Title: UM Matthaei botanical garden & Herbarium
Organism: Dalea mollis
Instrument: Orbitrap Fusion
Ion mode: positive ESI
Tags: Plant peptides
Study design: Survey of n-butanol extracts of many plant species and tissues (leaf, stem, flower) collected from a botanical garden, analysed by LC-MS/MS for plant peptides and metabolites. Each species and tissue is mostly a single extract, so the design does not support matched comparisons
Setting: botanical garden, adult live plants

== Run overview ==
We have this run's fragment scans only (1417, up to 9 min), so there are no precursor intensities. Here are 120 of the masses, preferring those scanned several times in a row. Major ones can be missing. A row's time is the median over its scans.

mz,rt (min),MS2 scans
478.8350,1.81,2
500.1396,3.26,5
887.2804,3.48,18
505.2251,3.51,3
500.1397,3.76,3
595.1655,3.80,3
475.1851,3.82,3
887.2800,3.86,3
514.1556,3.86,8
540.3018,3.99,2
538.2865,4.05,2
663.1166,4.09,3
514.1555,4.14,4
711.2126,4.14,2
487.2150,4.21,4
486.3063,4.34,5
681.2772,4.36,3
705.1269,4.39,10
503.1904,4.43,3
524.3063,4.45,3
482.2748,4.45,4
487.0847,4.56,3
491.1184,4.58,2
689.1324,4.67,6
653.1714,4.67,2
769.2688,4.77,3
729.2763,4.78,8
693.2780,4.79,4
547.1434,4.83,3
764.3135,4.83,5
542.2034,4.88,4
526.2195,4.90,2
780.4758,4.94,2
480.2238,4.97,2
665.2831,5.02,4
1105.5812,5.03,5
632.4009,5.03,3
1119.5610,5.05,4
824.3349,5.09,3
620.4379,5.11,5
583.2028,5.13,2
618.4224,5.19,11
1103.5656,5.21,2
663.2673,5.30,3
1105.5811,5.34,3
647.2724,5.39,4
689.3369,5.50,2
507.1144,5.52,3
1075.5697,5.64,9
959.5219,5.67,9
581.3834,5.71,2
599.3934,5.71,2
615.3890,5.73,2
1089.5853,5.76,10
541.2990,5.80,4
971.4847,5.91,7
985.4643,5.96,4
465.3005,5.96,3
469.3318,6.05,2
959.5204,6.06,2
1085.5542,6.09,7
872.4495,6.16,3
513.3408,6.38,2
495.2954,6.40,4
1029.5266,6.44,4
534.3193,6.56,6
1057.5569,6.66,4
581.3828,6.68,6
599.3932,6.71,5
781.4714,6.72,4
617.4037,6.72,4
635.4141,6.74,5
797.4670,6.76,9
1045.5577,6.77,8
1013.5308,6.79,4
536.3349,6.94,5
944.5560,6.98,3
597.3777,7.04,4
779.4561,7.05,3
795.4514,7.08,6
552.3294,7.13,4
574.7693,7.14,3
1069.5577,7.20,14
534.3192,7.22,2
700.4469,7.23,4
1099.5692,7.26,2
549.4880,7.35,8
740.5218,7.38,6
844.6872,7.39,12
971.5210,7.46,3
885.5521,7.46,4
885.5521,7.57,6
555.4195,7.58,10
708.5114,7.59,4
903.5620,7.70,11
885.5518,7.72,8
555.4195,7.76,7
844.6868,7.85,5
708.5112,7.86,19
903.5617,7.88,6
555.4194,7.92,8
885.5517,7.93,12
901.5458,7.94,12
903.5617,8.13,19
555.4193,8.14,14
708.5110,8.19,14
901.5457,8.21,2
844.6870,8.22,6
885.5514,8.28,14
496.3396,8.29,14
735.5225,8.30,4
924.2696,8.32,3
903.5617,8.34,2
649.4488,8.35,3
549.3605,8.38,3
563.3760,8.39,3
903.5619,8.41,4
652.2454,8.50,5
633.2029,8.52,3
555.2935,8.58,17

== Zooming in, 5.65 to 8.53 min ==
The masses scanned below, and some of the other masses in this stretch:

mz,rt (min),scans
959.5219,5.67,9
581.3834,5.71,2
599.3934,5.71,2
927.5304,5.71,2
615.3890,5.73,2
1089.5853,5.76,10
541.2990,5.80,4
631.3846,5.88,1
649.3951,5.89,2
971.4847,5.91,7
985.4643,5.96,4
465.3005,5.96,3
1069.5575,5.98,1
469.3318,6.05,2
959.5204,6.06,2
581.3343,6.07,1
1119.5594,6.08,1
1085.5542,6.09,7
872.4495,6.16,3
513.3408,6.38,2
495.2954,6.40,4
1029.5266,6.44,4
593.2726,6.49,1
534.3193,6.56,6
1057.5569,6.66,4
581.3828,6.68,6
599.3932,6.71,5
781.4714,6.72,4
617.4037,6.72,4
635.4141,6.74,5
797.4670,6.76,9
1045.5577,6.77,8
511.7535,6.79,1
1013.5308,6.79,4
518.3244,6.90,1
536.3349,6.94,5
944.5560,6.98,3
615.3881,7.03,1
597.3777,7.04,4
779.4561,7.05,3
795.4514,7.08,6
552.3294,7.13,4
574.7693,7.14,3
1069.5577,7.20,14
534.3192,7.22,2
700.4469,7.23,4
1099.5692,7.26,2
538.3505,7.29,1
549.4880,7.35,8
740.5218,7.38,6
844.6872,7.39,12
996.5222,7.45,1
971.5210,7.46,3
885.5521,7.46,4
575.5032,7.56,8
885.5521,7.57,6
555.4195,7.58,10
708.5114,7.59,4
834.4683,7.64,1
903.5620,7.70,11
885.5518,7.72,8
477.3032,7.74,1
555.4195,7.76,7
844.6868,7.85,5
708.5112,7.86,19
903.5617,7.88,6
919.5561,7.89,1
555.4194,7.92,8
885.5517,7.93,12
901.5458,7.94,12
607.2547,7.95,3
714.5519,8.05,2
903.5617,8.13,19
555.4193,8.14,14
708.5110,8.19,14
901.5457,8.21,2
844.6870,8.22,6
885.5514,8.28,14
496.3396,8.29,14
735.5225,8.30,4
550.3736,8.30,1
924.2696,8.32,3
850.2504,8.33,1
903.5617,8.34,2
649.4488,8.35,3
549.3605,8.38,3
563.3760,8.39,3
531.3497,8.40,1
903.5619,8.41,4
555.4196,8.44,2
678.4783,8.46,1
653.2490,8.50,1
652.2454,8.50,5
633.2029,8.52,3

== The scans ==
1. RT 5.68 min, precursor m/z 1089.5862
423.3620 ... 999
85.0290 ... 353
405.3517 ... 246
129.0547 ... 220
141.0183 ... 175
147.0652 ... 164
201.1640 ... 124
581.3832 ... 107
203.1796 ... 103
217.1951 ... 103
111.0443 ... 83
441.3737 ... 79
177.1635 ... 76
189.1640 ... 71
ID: Tentatively CC1OC(OC2C(OC3C(OC4CCC5(C)C(CCC6(C)C5CC=C5C7CC(C)(C)CC(OC8OC(C)C(O)C(O)C8O)C7(C)CCC56C)C4(C)CO)OC(C(=O)O)C(O)C3O)OC(CO)C(O)C2O)C(O)C(O)C1O or a related isomer (C54H88O22, [M+H]+). Confidence 0.52.
Peak formulas, by exact mass: m/z 441.3737 C30H49O2+ | m/z 423.3620 C30H47O+ | m/z 405.3517 C30H45+ | m/z 217.1951 C16H25+ | m/z 203.1796 C15H23+ | m/z 201.1640 C15H21+ | m/z 189.1640 C14H21+ | m/z 177.1635 C13H21+ | m/z 147.0652 C6H11O4+ | m/z 141.0183 C6H5O4+ | m/z 129.0547 C6H9O3+ | m/z 111.0443 C6H7O2+ | m/z 85.0290 C4H5O2+

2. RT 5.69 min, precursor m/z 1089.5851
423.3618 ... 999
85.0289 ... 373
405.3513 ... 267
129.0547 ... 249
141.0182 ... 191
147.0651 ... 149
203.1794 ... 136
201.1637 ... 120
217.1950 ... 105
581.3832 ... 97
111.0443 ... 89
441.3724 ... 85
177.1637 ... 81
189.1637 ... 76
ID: Tentatively CC1OC(OC2C(OC3C(OC4CCC5(C)C(CCC6(C)C5CC=C5C7CC(C)(C)CC(OC8OC(C)C(O)C(O)C8O)C7(C)CCC56C)C4(C)CO)OC(C(=O)O)C(O)C3O)OC(CO)C(O)C2O)C(O)C(O)C1O or a related isomer (C54H88O22, [M+H]+). Confidence 0.52.
Peak formulas, by exact mass: m/z 441.3724 C30H49O2+ | m/z 423.3618 C30H47O+ | m/z 405.3513 C30H45+ | m/z 217.1950 C16H25+ | m/z 203.1794 C15H23+ | m/z 201.1637 C15H21+ | m/z 189.1637 C14H21+ | m/z 177.1637 C13H21+ | m/z 147.0651 C6H11O4+ | m/z 141.0182 C6H5O4+ | m/z 129.0547 C6H9O3+ | m/z 111.0443 C6H7O2+ | m/z 85.0289 C4H5O2+

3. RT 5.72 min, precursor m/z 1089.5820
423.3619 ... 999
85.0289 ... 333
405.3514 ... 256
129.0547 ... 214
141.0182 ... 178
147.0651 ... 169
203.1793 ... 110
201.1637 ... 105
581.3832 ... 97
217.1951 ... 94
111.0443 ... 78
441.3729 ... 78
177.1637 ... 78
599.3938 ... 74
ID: Tentatively CC1OC(OC2C(OC3C(OC4CCC5(C)C(CCC6(C)C5CC=C5C7CC(C)(C)CC(OC8OC(C)C(O)C(O)C8O)C7(C)CCC56C)C4(C)CO)OC(C(=O)O)C(O)C3O)OC(CO)C(O)C2O)C(O)C(O)C1O or a related isomer (C54H88O22, [M+H]+). Confidence 0.52.
Peak formulas, by exact mass: m/z 599.3938 C36H55O7+ | m/z 441.3729 C30H49O2+ | m/z 423.3619 C30H47O+ | m/z 405.3514 C30H45+ | m/z 217.1951 C16H25+ | m/z 203.1793 C15H23+ | m/z 201.1637 C15H21+ | m/z 177.1637 C13H21+ | m/z 147.0651 C6H11O4+ | m/z 141.0182 C6H5O4+ | m/z 129.0547 C6H9O3+ | m/z 111.0443 C6H7O2+ | m/z 85.0289 C4H5O2+

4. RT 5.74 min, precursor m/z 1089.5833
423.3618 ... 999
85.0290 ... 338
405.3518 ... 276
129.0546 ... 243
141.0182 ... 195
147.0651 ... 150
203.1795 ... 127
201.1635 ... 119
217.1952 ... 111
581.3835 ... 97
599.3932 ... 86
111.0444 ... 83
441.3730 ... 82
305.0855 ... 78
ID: Tentatively CC1OC(OC2C(OC3C(OC4CCC5(C)C(CCC6(C)C5CC=C5C7CC(C)(C)CC(OC8OC(C)C(O)C(O)C8O)C7(C)CCC56C)C4(C)CO)OC(C(=O)O)C(O)C3O)OC(CO)C(O)C2O)C(O)C(O)C1O or a related isomer (C54H88O22, [M+H]+). Confidence 0.52.
Peak formulas, by exact mass: m/z 599.3932 C36H55O7+ | m/z 441.3730 C30H49O2+ | m/z 423.3618 C30H47O+ | m/z 405.3518 C30H45+ | m/z 305.0855 C12H17O9+ | m/z 217.1952 C16H25+ | m/z 203.1795 C15H23+ | m/z 201.1635 C15H21+ | m/z 147.0651 C6H11O4+ | m/z 141.0182 C6H5O4+ | m/z 129.0546 C6H9O3+ | m/z 111.0444 C6H7O2+ | m/z 85.0290 C4H5O2+

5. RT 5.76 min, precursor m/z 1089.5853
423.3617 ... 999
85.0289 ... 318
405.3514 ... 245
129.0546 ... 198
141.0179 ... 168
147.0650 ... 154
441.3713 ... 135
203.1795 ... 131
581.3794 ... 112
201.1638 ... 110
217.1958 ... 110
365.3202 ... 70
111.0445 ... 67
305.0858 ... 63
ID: Tentatively CC1OC(OC2C(OC3C(OC4CCC5(C)C(CCC6(C)C5CC=C5C7CC(C)(C)CC(OC8OC(C)C(O)C(O)C8O)C7(C)CCC56C)C4(C)CO)OC(C(=O)O)C(O)C3O)OC(CO)C(O)C2O)C(O)C(O)C1O or a related isomer (C54H88O22, [M+H]+). Confidence 0.52.
Peak formulas, by exact mass: m/z 441.3713 C30H49O2+ | m/z 423.3617 C30H47O+ | m/z 405.3514 C30H45+ | m/z 365.3202 C27H41+ | m/z 305.0858 C12H17O9+ | m/z 217.1958 C16H25+ | m/z 203.1795 C15H23+ | m/z 201.1638 C15H21+ | m/z 147.0650 C6H11O4+ | m/z 141.0179 C6H5O4+ | m/z 129.0546 C6H9O3+ | m/z 111.0445 C6H7O2+ | m/z 85.0289 C4H5O2+

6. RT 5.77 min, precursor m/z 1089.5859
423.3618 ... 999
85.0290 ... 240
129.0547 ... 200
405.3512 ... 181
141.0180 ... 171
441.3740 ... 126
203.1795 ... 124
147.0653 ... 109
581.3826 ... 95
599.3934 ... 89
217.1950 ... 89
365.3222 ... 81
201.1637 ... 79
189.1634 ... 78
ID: Tentatively CC1OC(OC2C(OC3C(OC4CCC5(C)C(CCC6(C)C5CC=C5C7CC(C)(C)CC(OC8OC(C)C(O)C(O)C8O)C7(C)CCC56C)C4(C)CO)OC(C(=O)O)C(O)C3O)OC(CO)C(O)C2O)C(O)C(O)C1O or a related isomer (C54H88O22, [M+H]+). Confidence 0.52.
Peak formulas, by exact mass: m/z 599.3934 C36H55O7+ | m/z 441.3740 C30H49O2+ | m/z 423.3618 C30H47O+ | m/z 405.3512 C30H45+ | m/z 365.3222 C27H41+ | m/z 217.1950 C16H25+ | m/z 203.1795 C15H23+ | m/z 201.1637 C15H21+ | m/z 189.1634 C14H21+ | m/z 147.0653 C6H11O4+ | m/z 141.0180 C6H5O4+ | m/z 129.0547 C6H9O3+ | m/z 85.0290 C4H5O2+

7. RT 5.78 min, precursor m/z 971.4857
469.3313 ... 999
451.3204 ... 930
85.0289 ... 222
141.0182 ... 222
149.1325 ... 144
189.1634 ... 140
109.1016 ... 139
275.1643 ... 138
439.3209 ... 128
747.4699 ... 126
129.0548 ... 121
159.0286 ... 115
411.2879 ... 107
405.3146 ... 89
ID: Tentatively CC1OC(OC2C(OC3C(OC4CCC5(C)C(CCC6(C)C5CC=C5C7CC(C)(C(=O)O)CC(=O)C7(C)CCC56C)C4(C)CO)OC(C(=O)O)C(O)C3O)OC(CO)C(O)C2O)C(O)C(O)C1O or a related isomer (C48H74O20, [M+H]+). Confidence 0.50.
Peak formulas, by exact mass: m/z 747.4699 C42H67O11+ | m/z 469.3313 C30H45O4+ | m/z 451.3204 C30H43O3+ | m/z 439.3209 C29H43O3+ | m/z 411.2879 C27H39O3+ | m/z 405.3146 C29H41O+ | m/z 275.1643 C17H23O3+ | m/z 189.1634 C14H21+ | m/z 159.0286 C6H7O5+ | m/z 149.1325 C11H17+ | m/z 141.0182 C6H5O4+ | m/z 129.0548 C6H9O3+ | m/z 109.1016 C8H13+ | m/z 85.0289 C4H5O2+

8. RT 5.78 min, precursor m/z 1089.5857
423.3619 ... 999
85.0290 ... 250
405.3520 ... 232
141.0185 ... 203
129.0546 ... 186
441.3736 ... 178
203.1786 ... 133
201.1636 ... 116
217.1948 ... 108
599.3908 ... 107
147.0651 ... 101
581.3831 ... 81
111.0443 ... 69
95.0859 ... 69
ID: Tentatively CC1OC(OC2C(OC3C(OC4CCC5(C)C(CCC6(C)C5CC=C5C7CC(C)(C)CC(OC8OC(C)C(O)C(O)C8O)C7(C)CCC56C)C4(C)CO)OC(C(=O)O)C(O)C3O)OC(CO)C(O)C2O)C(O)C(O)C1O or a related isomer (C54H88O22, [M+H]+). Confidence 0.52.
Peak formulas, by exact mass: m/z 441.3736 C30H49O2+ | m/z 423.3619 C30H47O+ | m/z 405.3520 C30H45+ | m/z 217.1948 C16H25+ | m/z 203.1786 C15H23+ | m/z 201.1636 C15H21+ | m/z 147.0651 C6H11O4+ | m/z 141.0185 C6H5O4+ | m/z 129.0546 C6H9O3+ | m/z 111.0443 C6H7O2+ | m/z 95.0859 C7H11+ | m/z 85.0290 C4H5O2+

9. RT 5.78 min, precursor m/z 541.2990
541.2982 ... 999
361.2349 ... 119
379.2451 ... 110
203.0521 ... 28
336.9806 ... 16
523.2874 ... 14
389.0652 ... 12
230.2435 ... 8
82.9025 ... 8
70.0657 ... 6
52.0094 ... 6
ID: Best ion formula, uncertain: C26H46NaO10+. This ion alone may not settle the call. Confidence 0.57.
Peak formulas, by exact mass: m/z 541.2982 C26H46NaO10+ (precursor) | m/z 523.2874 C26H44NaO9+ loss of H2O | m/z 379.2451 C20H36NaO5+ loss of C6H10O5 | m/z 361.2349 C20H34NaO4+ loss of C6H12O6 | m/z 203.0521 C6H12NaO6+

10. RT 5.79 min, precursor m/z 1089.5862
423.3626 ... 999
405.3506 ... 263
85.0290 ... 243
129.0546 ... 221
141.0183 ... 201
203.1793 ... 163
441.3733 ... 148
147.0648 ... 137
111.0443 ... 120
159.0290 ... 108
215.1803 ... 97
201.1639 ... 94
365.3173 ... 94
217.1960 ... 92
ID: Tentatively CC1OC(OC2C(OC3C(OC4CCC5(C)C(CCC6(C)C5CC=C5C7CC(C)(C)CC(OC8OC(C)C(O)C(O)C8O)C7(C)CCC56C)C4(C)CO)OC(C(=O)O)C(O)C3O)OC(CO)C(O)C2O)C(O)C(O)C1O or a related isomer (C54H88O22, [M+H]+). Confidence 0.52.
Peak formulas, by exact mass: m/z 441.3733 C30H49O2+ | m/z 423.3626 C30H47O+ | m/z 405.3506 C30H45+ | m/z 217.1960 C16H25+ | m/z 215.1803 C16H23+ | m/z 203.1793 C15H23+ | m/z 201.1639 C15H21+ | m/z 159.0290 C6H7O5+ | m/z 147.0648 C6H11O4+ | m/z 141.0183 C6H5O4+ | m/z 129.0546 C6H9O3+ | m/z 111.0443 C6H7O2+ | m/z 85.0290 C4H5O2+

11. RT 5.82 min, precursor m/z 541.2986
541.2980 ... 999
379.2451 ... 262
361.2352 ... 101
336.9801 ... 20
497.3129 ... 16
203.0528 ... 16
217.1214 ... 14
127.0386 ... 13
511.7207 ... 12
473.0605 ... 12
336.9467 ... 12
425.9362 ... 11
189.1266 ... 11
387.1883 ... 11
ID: Losses from the precursor: C6H10O5 to 379.2451, C6H12O6 to 361.2352.

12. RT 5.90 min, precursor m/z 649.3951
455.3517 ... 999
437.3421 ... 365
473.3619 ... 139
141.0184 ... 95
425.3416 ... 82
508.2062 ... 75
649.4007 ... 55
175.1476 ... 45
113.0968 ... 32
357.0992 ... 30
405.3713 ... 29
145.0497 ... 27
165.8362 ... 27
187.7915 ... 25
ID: Ion C36H57O10+, likely [M+H]+ of C36H56O10; structure open. Confidence 0.93.
Peak formulas, by exact mass: m/z 649.4007 C36H57O10+ (precursor) | m/z 473.3619 C30H49O4+ loss of C6H8O6 | m/z 455.3517 C30H47O3+ loss of C6H10O7 | m/z 437.3421 C30H45O2+ | m/z 425.3416 C29H45O2+ | m/z 175.1476 C13H19+ | m/z 141.0184 C6H5O4+

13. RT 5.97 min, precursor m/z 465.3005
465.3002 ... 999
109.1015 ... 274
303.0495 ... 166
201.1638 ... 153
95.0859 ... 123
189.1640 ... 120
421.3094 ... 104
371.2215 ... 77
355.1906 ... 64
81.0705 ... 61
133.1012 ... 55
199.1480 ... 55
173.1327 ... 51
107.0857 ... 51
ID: Best ion formula, uncertain: C30H41O4+. Possibly formed in the source. Confidence 0.67.
Peak formulas, by exact mass: m/z 465.3002 C30H41O4+ (precursor) | m/z 421.3094 C29H41O2+ loss of CO2 | m/z 371.2215 C23H31O4+ loss of C7H10 | m/z 355.1906 C22H27O4+ loss of C8H14 | m/z 201.1638 C15H21+ | m/z 199.1480 C15H19+ | m/z 189.1640 C14H21+ | m/z 173.1327 C13H17+ | m/z 133.1012 C10H13+ | m/z 109.1015 C8H13+ | m/z 107.0857 C8H11+ | m/z 95.0859 C7H11+ | m/z 81.0705 C6H9+

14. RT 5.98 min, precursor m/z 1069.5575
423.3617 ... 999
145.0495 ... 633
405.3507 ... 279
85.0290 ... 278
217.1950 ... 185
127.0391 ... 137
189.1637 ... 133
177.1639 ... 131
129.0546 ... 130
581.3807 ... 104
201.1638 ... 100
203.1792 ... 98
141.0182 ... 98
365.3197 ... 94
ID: [M+H]+ of C54H84O21; probably Soyasaponin bg, CC1=C(O)C(=O)CC(OC2CC(C)(C)CC3C4=CCC5C6(C)CCC(OC7OC(C(=O)O)C(O)C(O)C7OC7OC(CO)C(O)C(O)C7OC7OC(C)C(O)C(O)C7O)C(C)(CO)C6CCC5(C)C4(C)CCC23C)O1 or a near isomer. Confidence 0.83.
Peak formulas, by exact mass: m/z 423.3617 C30H47O+ | m/z 405.3507 C30H45+ | m/z 365.3197 C27H41+ | m/z 217.1950 C16H25+ | m/z 203.1792 C15H23+ | m/z 201.1638 C15H21+ | m/z 189.1637 C14H21+ | m/z 177.1639 C13H21+ | m/z 145.0495 C6H9O4+ | m/z 141.0182 C6H5O4+ | m/z 129.0546 C6H9O3+ | m/z 127.0391 C6H7O3+ | m/z 85.0290 C4H5O2+
Ranked candidates: Soyasaponin bg, CC1=C(O)C(=O)CC(OC2CC(C)(C)CC3C4=CCC5C6(C)CCC(OC7OC(C(=O)O)C(O)C(O)C7OC7OC(CO)C(O)C(O)C7OC7OC(C)C(O)C(O)C7O)C(C)(CO)C6CCC5(C)C4(C)CCC23C)O1 as [M+H]+: 0.20 | Primulic acid, CC1OC(OC2C(OC3CCC4(C)C(CCC5(C)C4CC=C4C6CC(C)(C)CCC6(CO)C(O)CC45C)C3(C)C)OC(C(=O)O)C(OC3OC(COC4OC(CO)C(O)C(O)C4O)C(O)C(O)C3O)C2O)C(O)C(O)C1O as [M+H-2H2O]+: 0.03 | something else: 0.77

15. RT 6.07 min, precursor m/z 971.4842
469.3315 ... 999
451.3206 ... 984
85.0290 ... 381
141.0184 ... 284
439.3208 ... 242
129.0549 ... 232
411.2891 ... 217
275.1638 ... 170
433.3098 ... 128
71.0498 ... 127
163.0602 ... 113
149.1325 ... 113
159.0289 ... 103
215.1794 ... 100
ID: Tentatively CC1OC(OC2C(OC3C(OC4CCC5(C)C(CCC6(C)C5CC=C5C7CC(C)(C(=O)O)CC(=O)C7(C)CCC56C)C4(C)CO)OC(C(=O)O)C(O)C3O)OC(CO)C(O)C2O)C(O)C(O)C1O or a related isomer (C48H74O20, [M+H]+). Confidence 0.51.
Peak formulas, by exact mass: m/z 469.3315 C30H45O4+ | m/z 451.3206 C30H43O3+ | m/z 439.3208 C29H43O3+ | m/z 433.3098 C30H41O2+ | m/z 411.2891 C27H39O3+ | m/z 275.1638 C17H23O3+ | m/z 215.1794 C16H23+ | m/z 163.0602 C6H11O5+ | m/z 159.0289 C6H7O5+ | m/z 149.1325 C11H17+ | m/z 141.0184 C6H5O4+ | m/z 129.0549 C6H9O3+ | m/z 85.0290 C4H5O2+ | m/z 71.0498 C4H7O+

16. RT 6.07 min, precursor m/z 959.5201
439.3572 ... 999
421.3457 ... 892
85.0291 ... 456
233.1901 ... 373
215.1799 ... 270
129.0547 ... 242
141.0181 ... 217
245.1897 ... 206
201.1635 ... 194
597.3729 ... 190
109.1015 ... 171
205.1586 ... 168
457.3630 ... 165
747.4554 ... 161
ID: Ion C48H79O19+, likely [M+H]+ of C48H78O19; structure open. Confidence 0.97.
Peak formulas, by exact mass: m/z 747.4554 C38H67O14+ | m/z 439.3572 C30H47O2+ | m/z 421.3457 C30H45O+ | m/z 245.1897 C17H25O+ | m/z 233.1901 C16H25O+ | m/z 215.1799 C16H23+ | m/z 205.1586 C14H21O+ | m/z 201.1635 C15H21+ | m/z 141.0181 C6H5O4+ | m/z 129.0547 C6H9O3+ | m/z 109.1015 C8H13+ | m/z 85.0291 C4H5O2+
Ranked candidates for C48H78O19 [M+H]+: CC1OC(OC2C(OC3C(OC4CCC5(C)C(CCC6(C)C5CC=C5C7CC(C)(CO)CC(O)C7(C)CCC56C)C4(C)CO)OC(C(=O)O)C(O)C3O)OC(CO)C(O)C2O)C(O)C(O)C1O: 0.20 | soyasaponin A3, CC1OC(OC2C(OC3C(OC4CCC5(C)C(CCC6(C)C5CC=C5C7CC(C)(C)C(O)C(O)C7(C)CCC56C)C4(C)CO)OC(C(=O)O)C(O)C3O)OC(CO)C(O)C2O)C(O)C(O)C1O: 0.10 | something else: 0.70

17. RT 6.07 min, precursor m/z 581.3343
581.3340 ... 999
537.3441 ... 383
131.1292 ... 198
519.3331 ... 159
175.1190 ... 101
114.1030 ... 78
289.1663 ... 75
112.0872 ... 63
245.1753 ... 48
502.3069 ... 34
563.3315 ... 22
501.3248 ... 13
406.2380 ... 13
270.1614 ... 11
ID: Losses from the precursor: CO2 to 537.3441. By mass alone: 131.1292 C5H15N4+.

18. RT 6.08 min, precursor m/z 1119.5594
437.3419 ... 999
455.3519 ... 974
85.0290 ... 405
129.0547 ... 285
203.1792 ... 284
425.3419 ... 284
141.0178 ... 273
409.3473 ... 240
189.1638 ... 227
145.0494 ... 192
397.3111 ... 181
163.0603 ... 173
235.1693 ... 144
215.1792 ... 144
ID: Tentatively Lablaboside B, CC1OC(OC2C(OC3C(OC4CCC5(C)C(CCC6(C)C5CC=C5C7CC(C)(C)CCC7(C(=O)OC7OC(CO)C(O)C(O)C7O)CCC56C)C4(C)CO)OC(C(=O)O)C(O)C3O)OC(CO)C(O)C2O)C(O)C(O)C1O or a related isomer (C54H86O24, [M+H]+). Confidence 0.52. Likely class: Prenol lipids.
Peak formulas, by exact mass: m/z 455.3519 C30H47O3+ | m/z 437.3419 C30H45O2+ | m/z 425.3419 C29H45O2+ | m/z 409.3473 C29H45O+ | m/z 397.3111 C27H41O2+ | m/z 235.1693 C15H23O2+ | m/z 215.1792 C16H23+ | m/z 203.1792 C15H23+ | m/z 189.1638 C14H21+ | m/z 163.0603 C6H11O5+ | m/z 145.0494 C6H9O4+ | m/z 141.0178 C6H5O4+ | m/z 129.0547 C6H9O3+ | m/z 85.0290 C4H5O2+

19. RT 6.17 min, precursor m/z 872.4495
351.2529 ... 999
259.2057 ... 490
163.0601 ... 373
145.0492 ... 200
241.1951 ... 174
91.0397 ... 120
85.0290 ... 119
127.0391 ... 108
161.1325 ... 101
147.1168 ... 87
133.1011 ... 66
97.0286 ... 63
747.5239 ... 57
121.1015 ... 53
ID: By mass alone: 161.1325 C12H17+, 147.1168 C11H15+, 133.1011 C10H13+, 127.0391 C6H7O3+, 121.1015 C9H13+, 97.0286 C5H5O2+, 91.0397 C3H7O3+, 85.0290 C4H5O2+.

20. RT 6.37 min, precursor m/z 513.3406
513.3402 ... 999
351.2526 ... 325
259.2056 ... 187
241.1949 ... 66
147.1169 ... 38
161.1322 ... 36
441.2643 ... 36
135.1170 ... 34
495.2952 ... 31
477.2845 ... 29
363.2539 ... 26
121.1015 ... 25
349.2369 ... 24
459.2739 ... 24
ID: Formula candidates: C28H49O8+ 0.27. By mass alone: 161.1322 C12H17+, 147.1169 C11H15+, 135.1170 C10H15+, 121.1015 C9H13+.

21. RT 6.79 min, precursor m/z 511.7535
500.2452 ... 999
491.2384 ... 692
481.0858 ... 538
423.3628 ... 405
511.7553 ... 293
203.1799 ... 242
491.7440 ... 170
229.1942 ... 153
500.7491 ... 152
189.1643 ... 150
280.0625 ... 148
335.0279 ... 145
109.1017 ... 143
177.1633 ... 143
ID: By mass alone: 109.1017 C8H13+.

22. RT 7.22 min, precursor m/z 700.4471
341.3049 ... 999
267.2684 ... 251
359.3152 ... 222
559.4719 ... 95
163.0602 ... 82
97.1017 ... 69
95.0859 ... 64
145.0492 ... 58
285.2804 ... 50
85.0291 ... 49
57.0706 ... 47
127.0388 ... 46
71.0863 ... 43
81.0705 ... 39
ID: Best ion formula, uncertain: C33H66NO14+.
Peak formulas, by exact mass: m/z 359.3152 C21H43O4+ | m/z 341.3049 C21H41O3+ | m/z 267.2684 C18H35O+ | m/z 163.0602 C6H11O5+ | m/z 145.0492 C6H9O4+ | m/z 127.0388 C6H7O3+ | m/z 97.1017 C7H13+ | m/z 95.0859 C7H11+ | m/z 85.0291 C4H5O2+ | m/z 71.0863 C5H11+ | m/z 57.0706 C4H9+

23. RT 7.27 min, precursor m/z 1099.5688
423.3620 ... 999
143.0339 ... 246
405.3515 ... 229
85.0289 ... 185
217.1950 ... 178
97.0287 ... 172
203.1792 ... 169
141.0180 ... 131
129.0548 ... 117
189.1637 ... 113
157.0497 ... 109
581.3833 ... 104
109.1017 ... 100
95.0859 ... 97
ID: Best ion formula, uncertain: C55H87O22+. Confidence 0.86.
Peak formulas, by exact mass: m/z 423.3620 C30H47O+ | m/z 405.3515 C30H45+ | m/z 217.1950 C16H25+ | m/z 203.1792 C15H23+ | m/z 189.1637 C14H21+ | m/z 157.0497 C7H9O4+ | m/z 143.0339 C6H7O4+ | m/z 141.0180 C6H5O4+ | m/z 129.0548 C6H9O3+ | m/z 109.1017 C8H13+ | m/z 97.0287 C5H5O2+ | m/z 95.0859 C7H11+ | m/z 85.0289 C4H5O2+

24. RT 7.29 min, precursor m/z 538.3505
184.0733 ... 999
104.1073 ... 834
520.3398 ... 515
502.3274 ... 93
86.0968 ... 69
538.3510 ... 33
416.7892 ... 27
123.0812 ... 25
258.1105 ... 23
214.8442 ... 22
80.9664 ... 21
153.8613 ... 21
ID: Probably LPC 18:1;O, C26H52NO8P, as [M+H]+. Confidence 0.90.
Peak formulas, by exact mass: m/z 538.3510 C26H53NO8P+ (precursor) | m/z 520.3398 C26H51NO7P+ loss of H2O | m/z 502.3274 C26H49NO6P+ loss of 2 H2O | m/z 184.0733 C5H15NO4P+ | m/z 104.1073 C5H14NO+ | m/z 86.0968 C5H12N+

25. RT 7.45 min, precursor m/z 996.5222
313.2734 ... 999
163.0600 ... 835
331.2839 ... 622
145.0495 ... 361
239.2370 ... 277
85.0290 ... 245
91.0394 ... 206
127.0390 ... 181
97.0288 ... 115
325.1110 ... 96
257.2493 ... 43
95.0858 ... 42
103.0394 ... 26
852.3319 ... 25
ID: By mass alone: 127.0390 C6H7O3+, 97.0288 C5H5O2+, 91.0394 C3H7O3+, 85.0290 C4H5O2+.

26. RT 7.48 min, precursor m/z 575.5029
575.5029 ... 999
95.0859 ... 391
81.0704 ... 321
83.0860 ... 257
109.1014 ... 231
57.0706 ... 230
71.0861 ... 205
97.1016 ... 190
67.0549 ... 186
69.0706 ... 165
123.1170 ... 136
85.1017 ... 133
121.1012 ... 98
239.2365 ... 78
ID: Ion C37H67O4+, likely [M+H-H2O]+ of C37H68O5; structure open. Confidence 0.75.
Peak formulas, by exact mass: m/z 575.5029 C37H67O4+ (precursor) | m/z 239.2365 C16H31O+ | m/z 123.1170 C9H15+ | m/z 121.1012 C9H13+ | m/z 109.1014 C8H13+ | m/z 97.1016 C7H13+ | m/z 95.0859 C7H11+ | m/z 85.1017 C6H13+ | m/z 83.0860 C6H11+ | m/z 81.0704 C6H9+ | m/z 71.0861 C5H11+ | m/z 69.0706 C5H9+ | m/z 67.0549 C5H7+ | m/z 57.0706 C4H9+

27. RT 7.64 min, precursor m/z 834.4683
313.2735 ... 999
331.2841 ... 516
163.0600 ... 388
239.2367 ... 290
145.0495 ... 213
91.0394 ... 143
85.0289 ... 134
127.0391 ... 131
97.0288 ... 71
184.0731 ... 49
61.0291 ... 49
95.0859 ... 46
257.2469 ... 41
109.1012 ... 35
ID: Ion C37H72NO19+, likely [M+NH4]+ of C37H68O19; structure open. Confidence 0.87. Likely class: Glycerolipids.
Peak formulas, by exact mass: m/z 331.2841 C19H39O4+ | m/z 313.2735 C19H37O3+ | m/z 257.2469 C16H33O2+ | m/z 239.2367 C16H31O+ | m/z 163.0600 C6H11O5+ | m/z 145.0495 C6H9O4+ | m/z 127.0391 C6H7O3+ | m/z 97.0288 C5H5O2+ | m/z 95.0859 C7H11+ | m/z 91.0394 C3H7O3+ | m/z 85.0289 C4H5O2+ | m/z 61.0291 C2H5O2+

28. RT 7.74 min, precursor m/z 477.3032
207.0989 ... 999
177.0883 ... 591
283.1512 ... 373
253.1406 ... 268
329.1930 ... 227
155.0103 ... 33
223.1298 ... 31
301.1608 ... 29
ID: Not annotated.

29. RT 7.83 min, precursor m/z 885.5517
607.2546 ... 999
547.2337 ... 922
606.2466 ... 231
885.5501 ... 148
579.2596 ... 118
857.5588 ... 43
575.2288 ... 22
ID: Tentatively Pheophytin-b, C=Cc1c(C)c2cc3nc(c4c5[nH]c(cc6nc(cc1[nH]2)C(C=O)=C6CC)c(C)c5C(=O)C4C(=O)OC)C(CCC(=O)OCC=C(C)CCCC(C)CCCC(C)CCCC(C)C)C3C or a related isomer (C55H72N4O6, [M+H]+). Confidence 0.67.
Peak formulas, by exact mass: m/z 885.5501 C55H73N4O6+ (precursor) | m/z 857.5588 C54H73N4O5+ loss of CO | m/z 607.2546 C35H35N4O6+ | m/z 606.2466 C35H34N4O6+• | m/z 579.2596 C34H35N4O5+ | m/z 547.2337 C33H31N4O4+

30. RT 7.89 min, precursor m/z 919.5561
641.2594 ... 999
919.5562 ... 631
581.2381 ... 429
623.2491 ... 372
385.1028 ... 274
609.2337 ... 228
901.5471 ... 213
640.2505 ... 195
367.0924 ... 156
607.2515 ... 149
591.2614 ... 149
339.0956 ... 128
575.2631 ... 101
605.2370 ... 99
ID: Ion C55H75N4O8+, likely [M+H]+ of C55H74N4O8; structure open. Confidence 0.87.
Peak formulas, by exact mass: m/z 919.5562 C55H75N4O8+ (precursor) | m/z 901.5471 C55H73N4O7+ loss of H2O | m/z 641.2594 C35H37N4O8+ | m/z 640.2505 C35H36N4O8+• | m/z 623.2491 C35H35N4O7+ | m/z 609.2337 C34H33N4O7+ | m/z 605.2370 C35H33N4O6+ | m/z 591.2614 C35H35N4O5+ | m/z 581.2381 C33H33N4O6+ | m/z 367.0924 C19H15N2O6+ | m/z 339.0956 C15H17NO8+•

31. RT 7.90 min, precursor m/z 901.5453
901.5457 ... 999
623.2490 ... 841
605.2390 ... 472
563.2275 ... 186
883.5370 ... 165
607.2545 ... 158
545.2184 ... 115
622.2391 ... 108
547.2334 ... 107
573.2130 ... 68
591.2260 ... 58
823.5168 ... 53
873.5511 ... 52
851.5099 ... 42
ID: Elutes with scan 30, and together they fit one molecule, C55H74N4O8, as [M+H]+ there and [M+H-H2O]+ here. That would make the ion C55H73N4O7+.
Peak formulas, by exact mass: m/z 901.5457 C55H73N4O7+ (precursor) | m/z 883.5370 C55H71N4O6+ loss of H2O | m/z 873.5511 C54H73N4O6+ loss of CO | m/z 851.5099 C54H67N4O5+ | m/z 823.5168 C53H67N4O4+ loss of C2H6O3 | m/z 623.2490 C35H35N4O7+ | m/z 607.2545 C35H35N4O6+ | m/z 605.2390 C35H33N4O6+ | m/z 591.2260 C34H31N4O6+ | m/z 573.2130 C34H29N4O5+ | m/z 563.2275 C33H31N4O5+ | m/z 547.2334 C33H31N4O4+ | m/z 545.2184 C33H29N4O4+
Ranked candidates for C55H72N4O7 [M+H]+: C=CC1=C(C)C2=NC1=CC1=NC(=C(CC)C1=CO)C=c1[nH]c3c(c1C)C(=O)C(O)(C(=O)OC)C=3C1=NC(=C2)C(C)C1CCC(=O)OCC=C(C)CCCC(C)CCCC(C)CCCC(C)C: 0.50 | something else: 0.50

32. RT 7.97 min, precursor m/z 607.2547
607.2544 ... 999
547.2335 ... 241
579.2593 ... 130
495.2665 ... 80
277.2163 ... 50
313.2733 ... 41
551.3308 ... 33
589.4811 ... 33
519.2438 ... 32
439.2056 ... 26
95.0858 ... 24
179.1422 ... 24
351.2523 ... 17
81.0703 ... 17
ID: Ion C35H35N4O6+, likely [M+H]+ of C35H34N4O6; structure open. Confidence 0.77.
Peak formulas, by exact mass: m/z 607.2544 C35H35N4O6+ (precursor) | m/z 579.2593 C34H35N4O5+ loss of CO | m/z 547.2335 C33H31N4O4+ loss of C2H4O2 | m/z 495.2665 C32H35N2O3+ loss of C3N2O3 | m/z 439.2056 C33H27O+ loss of C2H8N4O5 | m/z 179.1422 C12H19O+ | m/z 95.0858 C7H11+ | m/z 81.0703 C6H9+

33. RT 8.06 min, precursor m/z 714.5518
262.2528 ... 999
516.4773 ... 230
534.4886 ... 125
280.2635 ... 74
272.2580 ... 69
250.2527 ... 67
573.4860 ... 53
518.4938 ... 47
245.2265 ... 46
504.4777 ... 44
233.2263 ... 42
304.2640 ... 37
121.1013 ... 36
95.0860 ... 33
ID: A weak lead: HexCer 34:2;O3, C40H75NO9, [M+H]+. Confidence 0.63.
Peak formulas, by exact mass: m/z 573.4860 C37H65O4+ | m/z 534.4886 C34H64NO3+ loss of C6H12O6 | m/z 518.4938 C34H64NO2+ loss of C6H12O7 | m/z 516.4773 C34H62NO2+ loss of C6H14O7 | m/z 504.4777 C33H62NO2+ | m/z 280.2635 C18H34NO+ | m/z 272.2580 C16H34NO2+ | m/z 262.2528 C18H32N+ | m/z 250.2527 C17H32N+ | m/z 245.2265 C18H29+ | m/z 233.2263 C17H29+

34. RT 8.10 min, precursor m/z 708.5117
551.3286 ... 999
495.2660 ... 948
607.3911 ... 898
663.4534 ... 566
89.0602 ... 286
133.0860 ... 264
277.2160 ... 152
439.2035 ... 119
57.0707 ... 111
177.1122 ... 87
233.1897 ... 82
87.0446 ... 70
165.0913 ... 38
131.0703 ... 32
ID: Losses from the precursor: C2H7N to 663.4534. By mass alone: 133.0860 C6H13O3+, 89.0602 C4H9O2+, 87.0446 C4H7O2+, 57.0707 C4H9+.

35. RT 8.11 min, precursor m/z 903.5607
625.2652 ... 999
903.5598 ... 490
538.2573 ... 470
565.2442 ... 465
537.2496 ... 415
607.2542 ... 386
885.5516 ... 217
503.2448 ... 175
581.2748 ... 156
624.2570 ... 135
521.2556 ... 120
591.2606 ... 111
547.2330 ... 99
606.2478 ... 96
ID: Tentatively C=Cc1c(C)c2cc3nc(c4c5nc(cc6[nH]c(cc1[nH]2)c(C)c6CC)C(C)=C5C(=O)OC4(O)C(=O)OC)C(CCC(=O)OCC=C(C)CCCC(C)CCCC(C)CCCC(C)C)C3C or a related isomer (C55H74N4O7, [M+H]+). Confidence 0.62.
Peak formulas, by exact mass: m/z 903.5598 C55H75N4O7+ (precursor) | m/z 885.5516 C55H73N4O6+ loss of H2O | m/z 625.2652 C35H37N4O7+ | m/z 624.2570 C35H36N4O7+• | m/z 607.2542 C35H35N4O6+ | m/z 606.2478 C37H36NO7+ | m/z 591.2606 C35H35N4O5+ | m/z 581.2748 C34H37N4O5+ | m/z 565.2442 C33H33N4O5+ | m/z 547.2330 C33H31N4O4+ | m/z 537.2496 C32H33N4O4+

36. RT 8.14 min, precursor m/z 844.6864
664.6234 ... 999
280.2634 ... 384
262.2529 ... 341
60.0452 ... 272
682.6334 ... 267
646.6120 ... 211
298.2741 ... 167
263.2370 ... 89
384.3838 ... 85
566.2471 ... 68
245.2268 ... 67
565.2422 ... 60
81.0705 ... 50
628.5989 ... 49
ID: A weak lead: HexCer 42:1;O4, C48H93NO10, [M+H]+. Confidence 0.62.
Peak formulas, by exact mass: m/z 682.6334 C42H84NO5+ loss of C6H10O5 | m/z 664.6234 C42H82NO4+ loss of C6H12O6 | m/z 646.6120 C42H80NO3+ loss of C6H14O7 | m/z 384.3838 C24H50NO2+ | m/z 298.2741 C18H36NO2+ | m/z 280.2634 C18H34NO+ | m/z 263.2370 C18H31O+ | m/z 262.2529 C18H32N+ | m/z 245.2268 C18H29+ | m/z 81.0705 C6H9+ | m/z 60.0452 C2H6NO+

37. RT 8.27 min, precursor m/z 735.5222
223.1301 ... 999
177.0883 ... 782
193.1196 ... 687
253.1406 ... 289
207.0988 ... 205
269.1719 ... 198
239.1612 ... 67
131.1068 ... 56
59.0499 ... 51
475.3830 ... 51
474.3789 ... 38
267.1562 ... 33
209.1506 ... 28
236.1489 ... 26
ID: By mass alone: 131.1068 C7H15O2+, 59.0499 C3H7O+.

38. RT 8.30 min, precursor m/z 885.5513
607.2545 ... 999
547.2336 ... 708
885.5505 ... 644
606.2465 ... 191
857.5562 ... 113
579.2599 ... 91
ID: Tentatively Pheophytin-b, C=Cc1c(C)c2cc3nc(c4c5[nH]c(cc6nc(cc1[nH]2)C(C=O)=C6CC)c(C)c5C(=O)C4C(=O)OC)C(CCC(=O)OCC=C(C)CCCC(C)CCCC(C)CCCC(C)C)C3C or a related isomer (C55H72N4O6, [M+H]+). Confidence 0.67.
Peak formulas, by exact mass: m/z 885.5505 C55H73N4O6+ (precursor) | m/z 857.5562 C54H73N4O5+ loss of CO | m/z 607.2545 C35H35N4O6+ | m/z 606.2465 C35H34N4O6+• | m/z 579.2599 C34H35N4O5+ | m/z 547.2336 C33H31N4O4+

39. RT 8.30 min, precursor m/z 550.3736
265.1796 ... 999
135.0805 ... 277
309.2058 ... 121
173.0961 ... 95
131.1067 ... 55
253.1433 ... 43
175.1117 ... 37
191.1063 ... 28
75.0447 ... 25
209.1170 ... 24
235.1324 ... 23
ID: Tentatively CCCCOCCOCC(O)COc1ccc(C(C)(C)c2ccc(OCC(O)COCCCC)cc2)cc1 (C31H48O7, [M+NH4]+). Confidence 0.65.
Peak formulas, by exact mass: m/z 309.2058 C18H29O4+ | m/z 265.1796 C16H25O3+ | m/z 253.1433 C14H21O4+ | m/z 173.0961 C12H13O+ | m/z 135.0805 C9H11O+ | m/z 131.1067 C7H15O2+
Ranked candidates for C31H48O7 [M+NH4]+: CCCCOCCOCC(O)COc1ccc(C(C)(C)c2ccc(OCC(O)COCCCC)cc2)cc1: 0.65 | CC(C)COCCOCC(O)COc1ccc(C(C)(C)c2ccc(OCC(O)COCC(C)C)cc2)cc1 (in silico): 0.03 | something else: 0.32

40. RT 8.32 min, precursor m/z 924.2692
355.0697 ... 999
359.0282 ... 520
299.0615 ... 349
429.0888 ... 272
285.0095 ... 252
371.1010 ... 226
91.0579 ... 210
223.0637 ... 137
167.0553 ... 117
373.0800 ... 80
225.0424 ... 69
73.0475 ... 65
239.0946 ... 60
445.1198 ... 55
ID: Likely siloxane background ion. Confidence 0.95.

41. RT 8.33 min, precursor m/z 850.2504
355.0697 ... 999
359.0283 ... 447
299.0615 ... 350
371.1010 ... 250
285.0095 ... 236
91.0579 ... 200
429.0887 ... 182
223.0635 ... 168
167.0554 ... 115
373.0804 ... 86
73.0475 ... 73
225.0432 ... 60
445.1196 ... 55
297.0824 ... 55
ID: Likely siloxane background ion. Confidence 0.95.

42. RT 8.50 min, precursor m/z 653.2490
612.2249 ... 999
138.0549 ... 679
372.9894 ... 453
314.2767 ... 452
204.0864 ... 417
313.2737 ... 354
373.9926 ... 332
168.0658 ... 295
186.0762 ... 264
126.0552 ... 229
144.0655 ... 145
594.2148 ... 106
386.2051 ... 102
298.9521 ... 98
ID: By mass alone: 168.0658 C8H10NO3+, 144.0655 C6H10NO3+, 138.0549 C7H8NO2+, 126.0552 C6H8NO2+.

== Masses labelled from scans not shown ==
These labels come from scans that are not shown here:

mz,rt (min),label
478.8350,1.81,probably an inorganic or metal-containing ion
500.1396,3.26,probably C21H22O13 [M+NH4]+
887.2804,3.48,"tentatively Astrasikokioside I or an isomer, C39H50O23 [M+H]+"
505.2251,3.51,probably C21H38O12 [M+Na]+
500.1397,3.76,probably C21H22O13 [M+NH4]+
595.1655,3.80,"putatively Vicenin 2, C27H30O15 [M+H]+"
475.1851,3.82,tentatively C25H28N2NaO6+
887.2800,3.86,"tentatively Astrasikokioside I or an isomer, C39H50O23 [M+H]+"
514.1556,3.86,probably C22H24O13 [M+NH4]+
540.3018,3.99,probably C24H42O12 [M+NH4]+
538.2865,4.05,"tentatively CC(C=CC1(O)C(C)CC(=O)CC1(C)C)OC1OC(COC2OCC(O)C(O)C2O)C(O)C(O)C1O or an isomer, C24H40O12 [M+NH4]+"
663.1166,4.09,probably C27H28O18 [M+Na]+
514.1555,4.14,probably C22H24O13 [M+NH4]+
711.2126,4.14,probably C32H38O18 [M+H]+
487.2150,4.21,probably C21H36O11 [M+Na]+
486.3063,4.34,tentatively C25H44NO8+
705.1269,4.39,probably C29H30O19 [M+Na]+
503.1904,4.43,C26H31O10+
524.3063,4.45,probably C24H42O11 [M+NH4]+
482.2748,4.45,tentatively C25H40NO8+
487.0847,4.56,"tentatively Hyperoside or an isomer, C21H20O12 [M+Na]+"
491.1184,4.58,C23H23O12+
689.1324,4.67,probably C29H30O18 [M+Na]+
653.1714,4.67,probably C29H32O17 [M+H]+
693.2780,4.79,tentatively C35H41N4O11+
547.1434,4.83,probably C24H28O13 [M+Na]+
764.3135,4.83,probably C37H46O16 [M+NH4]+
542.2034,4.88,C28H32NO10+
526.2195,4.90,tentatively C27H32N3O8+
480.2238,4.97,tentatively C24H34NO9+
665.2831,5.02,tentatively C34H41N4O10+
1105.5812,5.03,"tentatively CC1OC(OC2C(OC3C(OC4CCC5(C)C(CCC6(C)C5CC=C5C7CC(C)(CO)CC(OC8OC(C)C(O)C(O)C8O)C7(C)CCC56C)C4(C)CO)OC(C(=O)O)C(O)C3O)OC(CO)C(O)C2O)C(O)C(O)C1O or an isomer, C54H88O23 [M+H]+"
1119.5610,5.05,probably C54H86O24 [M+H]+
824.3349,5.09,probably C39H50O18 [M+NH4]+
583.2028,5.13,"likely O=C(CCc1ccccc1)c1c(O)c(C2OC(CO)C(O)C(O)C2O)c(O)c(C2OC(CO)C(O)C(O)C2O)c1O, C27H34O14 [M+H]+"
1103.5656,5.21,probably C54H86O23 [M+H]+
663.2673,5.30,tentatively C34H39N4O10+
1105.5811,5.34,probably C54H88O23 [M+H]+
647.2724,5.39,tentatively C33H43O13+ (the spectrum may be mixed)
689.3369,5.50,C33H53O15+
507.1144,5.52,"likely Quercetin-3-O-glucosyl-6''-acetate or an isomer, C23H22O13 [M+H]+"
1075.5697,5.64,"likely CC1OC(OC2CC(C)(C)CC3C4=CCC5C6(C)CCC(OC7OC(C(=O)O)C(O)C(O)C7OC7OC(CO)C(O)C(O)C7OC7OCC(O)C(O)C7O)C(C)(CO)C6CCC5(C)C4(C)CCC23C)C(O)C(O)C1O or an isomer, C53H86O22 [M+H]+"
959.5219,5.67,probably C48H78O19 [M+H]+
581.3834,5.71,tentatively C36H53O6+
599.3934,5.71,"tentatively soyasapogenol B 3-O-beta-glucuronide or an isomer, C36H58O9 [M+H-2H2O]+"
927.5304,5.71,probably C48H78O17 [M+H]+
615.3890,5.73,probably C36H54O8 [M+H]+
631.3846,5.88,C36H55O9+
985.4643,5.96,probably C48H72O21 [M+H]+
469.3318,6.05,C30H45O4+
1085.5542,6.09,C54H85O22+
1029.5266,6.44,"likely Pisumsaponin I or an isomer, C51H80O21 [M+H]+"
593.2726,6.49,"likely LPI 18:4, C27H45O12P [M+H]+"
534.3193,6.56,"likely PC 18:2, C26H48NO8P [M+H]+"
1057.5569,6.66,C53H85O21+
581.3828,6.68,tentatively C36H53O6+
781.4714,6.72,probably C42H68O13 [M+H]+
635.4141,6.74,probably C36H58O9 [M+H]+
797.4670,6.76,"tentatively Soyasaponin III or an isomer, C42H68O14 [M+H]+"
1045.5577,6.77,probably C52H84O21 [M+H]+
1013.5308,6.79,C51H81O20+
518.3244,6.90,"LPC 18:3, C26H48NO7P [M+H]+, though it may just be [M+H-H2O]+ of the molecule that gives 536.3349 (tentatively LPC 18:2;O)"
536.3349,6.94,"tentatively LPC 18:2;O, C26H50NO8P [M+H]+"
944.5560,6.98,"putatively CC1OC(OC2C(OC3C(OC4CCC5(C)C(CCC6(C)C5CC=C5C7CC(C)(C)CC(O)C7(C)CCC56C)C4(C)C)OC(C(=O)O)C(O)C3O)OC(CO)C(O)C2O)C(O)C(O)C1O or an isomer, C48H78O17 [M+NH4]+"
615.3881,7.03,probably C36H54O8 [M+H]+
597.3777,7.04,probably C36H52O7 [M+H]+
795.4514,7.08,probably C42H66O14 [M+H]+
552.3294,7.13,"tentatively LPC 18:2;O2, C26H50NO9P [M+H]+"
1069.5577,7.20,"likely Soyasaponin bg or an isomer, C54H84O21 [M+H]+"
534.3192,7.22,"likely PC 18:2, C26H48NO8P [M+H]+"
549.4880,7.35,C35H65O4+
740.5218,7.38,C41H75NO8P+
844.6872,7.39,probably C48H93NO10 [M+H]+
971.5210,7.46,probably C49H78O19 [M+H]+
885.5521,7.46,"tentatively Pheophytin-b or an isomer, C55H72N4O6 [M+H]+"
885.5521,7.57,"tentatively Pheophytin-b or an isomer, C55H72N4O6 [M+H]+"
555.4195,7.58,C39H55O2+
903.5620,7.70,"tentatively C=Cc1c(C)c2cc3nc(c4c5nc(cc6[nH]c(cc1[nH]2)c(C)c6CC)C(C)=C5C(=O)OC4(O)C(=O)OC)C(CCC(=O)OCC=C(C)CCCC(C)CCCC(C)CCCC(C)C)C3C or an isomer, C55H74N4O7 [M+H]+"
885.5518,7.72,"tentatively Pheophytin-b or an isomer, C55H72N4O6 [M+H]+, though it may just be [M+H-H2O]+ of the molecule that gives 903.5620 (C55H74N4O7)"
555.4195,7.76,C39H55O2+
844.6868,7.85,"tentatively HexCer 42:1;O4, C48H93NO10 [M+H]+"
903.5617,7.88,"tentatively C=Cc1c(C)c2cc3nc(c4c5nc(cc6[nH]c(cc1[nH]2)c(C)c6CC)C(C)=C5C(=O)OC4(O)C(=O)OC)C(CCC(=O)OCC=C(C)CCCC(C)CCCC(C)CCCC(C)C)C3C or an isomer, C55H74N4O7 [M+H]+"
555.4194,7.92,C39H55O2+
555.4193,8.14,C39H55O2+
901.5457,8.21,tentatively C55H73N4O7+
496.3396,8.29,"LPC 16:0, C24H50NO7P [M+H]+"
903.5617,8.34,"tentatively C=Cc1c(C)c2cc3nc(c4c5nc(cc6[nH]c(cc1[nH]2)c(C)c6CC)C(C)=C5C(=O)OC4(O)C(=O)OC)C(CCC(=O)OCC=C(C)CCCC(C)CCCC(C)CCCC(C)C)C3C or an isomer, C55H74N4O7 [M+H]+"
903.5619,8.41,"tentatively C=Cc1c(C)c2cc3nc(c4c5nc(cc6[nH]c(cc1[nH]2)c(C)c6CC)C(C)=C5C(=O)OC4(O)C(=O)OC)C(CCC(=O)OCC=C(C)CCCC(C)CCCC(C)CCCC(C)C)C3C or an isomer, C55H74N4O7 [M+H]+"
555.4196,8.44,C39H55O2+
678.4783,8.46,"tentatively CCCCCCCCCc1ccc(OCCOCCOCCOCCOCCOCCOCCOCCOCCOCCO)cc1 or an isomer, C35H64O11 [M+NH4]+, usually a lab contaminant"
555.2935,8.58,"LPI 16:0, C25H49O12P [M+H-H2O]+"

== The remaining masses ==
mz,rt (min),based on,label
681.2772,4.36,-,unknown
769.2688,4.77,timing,probably [M+Na]+ of the molecule that gives 764.3135 (C37H46O16)
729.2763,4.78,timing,probably [M+H-H2O]+ of the molecule that gives 764.3135 (C37H46O16)
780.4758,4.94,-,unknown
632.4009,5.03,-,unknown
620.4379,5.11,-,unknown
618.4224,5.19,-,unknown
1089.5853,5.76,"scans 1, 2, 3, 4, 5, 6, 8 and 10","tentatively CC1OC(OC2C(OC3C(OC4CCC5(C)C(CCC6(C)C5CC=C5C7CC(C)(C)CC(OC8OC(C)C(O)C(O)C8O)C7(C)CCC56C)C4(C)CO)OC(C(=O)O)C(O)C3O)OC(CO)C(O)C2O)C(O)C(O)C1O or an isomer, C54H88O22 [M+H]+"
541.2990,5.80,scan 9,tentatively C26H46NaO10+
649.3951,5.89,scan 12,probably C36H56O10 [M+H]+
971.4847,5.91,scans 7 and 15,"tentatively CC1OC(OC2C(OC3C(OC4CCC5(C)C(CCC6(C)C5CC=C5C7CC(C)(C(=O)O)CC(=O)C7(C)CCC56C)C4(C)CO)OC(C(=O)O)C(O)C3O)OC(CO)C(O)C2O)C(O)C(O)C1O or an isomer, C48H74O20 [M+H]+"
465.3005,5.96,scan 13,tentatively C30H41O4+
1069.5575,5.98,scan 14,"likely Soyasaponin bg or an isomer, C54H84O21 [M+H]+"
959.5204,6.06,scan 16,probably C48H78O19 [M+H]+
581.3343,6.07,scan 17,unknown
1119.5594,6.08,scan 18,"tentatively Lablaboside B or an isomer, C54H86O24 [M+H]+"
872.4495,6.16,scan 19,unknown
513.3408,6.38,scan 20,unknown
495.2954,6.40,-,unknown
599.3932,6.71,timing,probably [M+H-2H2O]+ of the molecule that gives 635.4141 (C36H58O9)
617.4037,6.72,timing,probably [M+H-H2O]+ of the molecule that gives 635.4141 (C36H58O9)
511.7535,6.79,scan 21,unknown
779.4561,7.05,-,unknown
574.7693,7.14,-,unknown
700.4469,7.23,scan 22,tentatively C33H66NO14+
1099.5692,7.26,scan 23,tentatively C55H87O22+
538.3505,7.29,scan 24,"likely LPC 18:1;O, C26H52NO8P [M+H]+"
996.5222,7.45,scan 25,unknown
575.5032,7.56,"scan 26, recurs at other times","probably C37H68O5 [M+H-H2O]+ (perhaps background, or a peak's tail)"
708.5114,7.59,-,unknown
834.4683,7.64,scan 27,probably C37H68O19 [M+NH4]+
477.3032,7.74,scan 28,unknown
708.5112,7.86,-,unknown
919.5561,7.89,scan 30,probably C55H74N4O8 [M+H]+
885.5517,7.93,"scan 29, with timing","tentatively Pheophytin-b or an isomer, C55H72N4O6 [M+H]+, though it may just be [M+H-H2O]+ of the molecule that gives 903.5617 (C55H74N4O7)"
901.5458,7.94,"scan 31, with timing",probably [M+H-H2O]+ of the molecule that gives 919.5561 (C55H74N4O8)
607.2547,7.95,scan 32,probably C35H34N4O6 [M+H]+
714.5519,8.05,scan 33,"tentatively HexCer 34:2;O3, C40H75NO9 [M+H]+"
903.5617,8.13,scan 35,"tentatively C=Cc1c(C)c2cc3nc(c4c5nc(cc6[nH]c(cc1[nH]2)c(C)c6CC)C(C)=C5C(=O)OC4(O)C(=O)OC)C(CCC(=O)OCC=C(C)CCCC(C)CCCC(C)CCCC(C)C)C3C or an isomer, C55H74N4O7 [M+H]+"
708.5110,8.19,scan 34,unknown
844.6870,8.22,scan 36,"tentatively HexCer 42:1;O4, C48H93NO10 [M+H]+"
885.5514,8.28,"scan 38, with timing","tentatively Pheophytin-b or an isomer, C55H72N4O6 [M+H]+, though it may just be [M+H-H2O]+ of the molecule that gives 903.5617 (C55H74N4O7)"
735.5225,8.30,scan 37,unknown
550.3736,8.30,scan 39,"tentatively CCCCOCCOCC(O)COc1ccc(C(C)(C)c2ccc(OCC(O)COCCCC)cc2)cc1, C31H48O7 [M+NH4]+, usually a lab contaminant"
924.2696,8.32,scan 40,probably a siloxane background ion
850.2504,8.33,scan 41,probably a siloxane background ion
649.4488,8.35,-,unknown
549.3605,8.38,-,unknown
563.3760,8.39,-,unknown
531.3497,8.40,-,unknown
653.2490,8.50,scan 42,unknown
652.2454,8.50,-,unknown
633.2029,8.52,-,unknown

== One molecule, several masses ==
- At 4.83 min, 3 masses probably come from one molecule, C37H46O16: 764.3135 [M+NH4]+, 769.2688 [M+Na]+ and 729.2763 [M+H-H2O]+.
- At 6.74 min, 3 masses probably come from one molecule, C36H58O9: 635.4141 [M+H]+, 617.4037 [M+H-H2O]+ and 599.3932 [M+H-2H2O]+.
- At 7.89 min, 2 masses probably come from one molecule, C55H74N4O8: 919.5561 [M+H]+ and 901.5458 [M+H-H2O]+.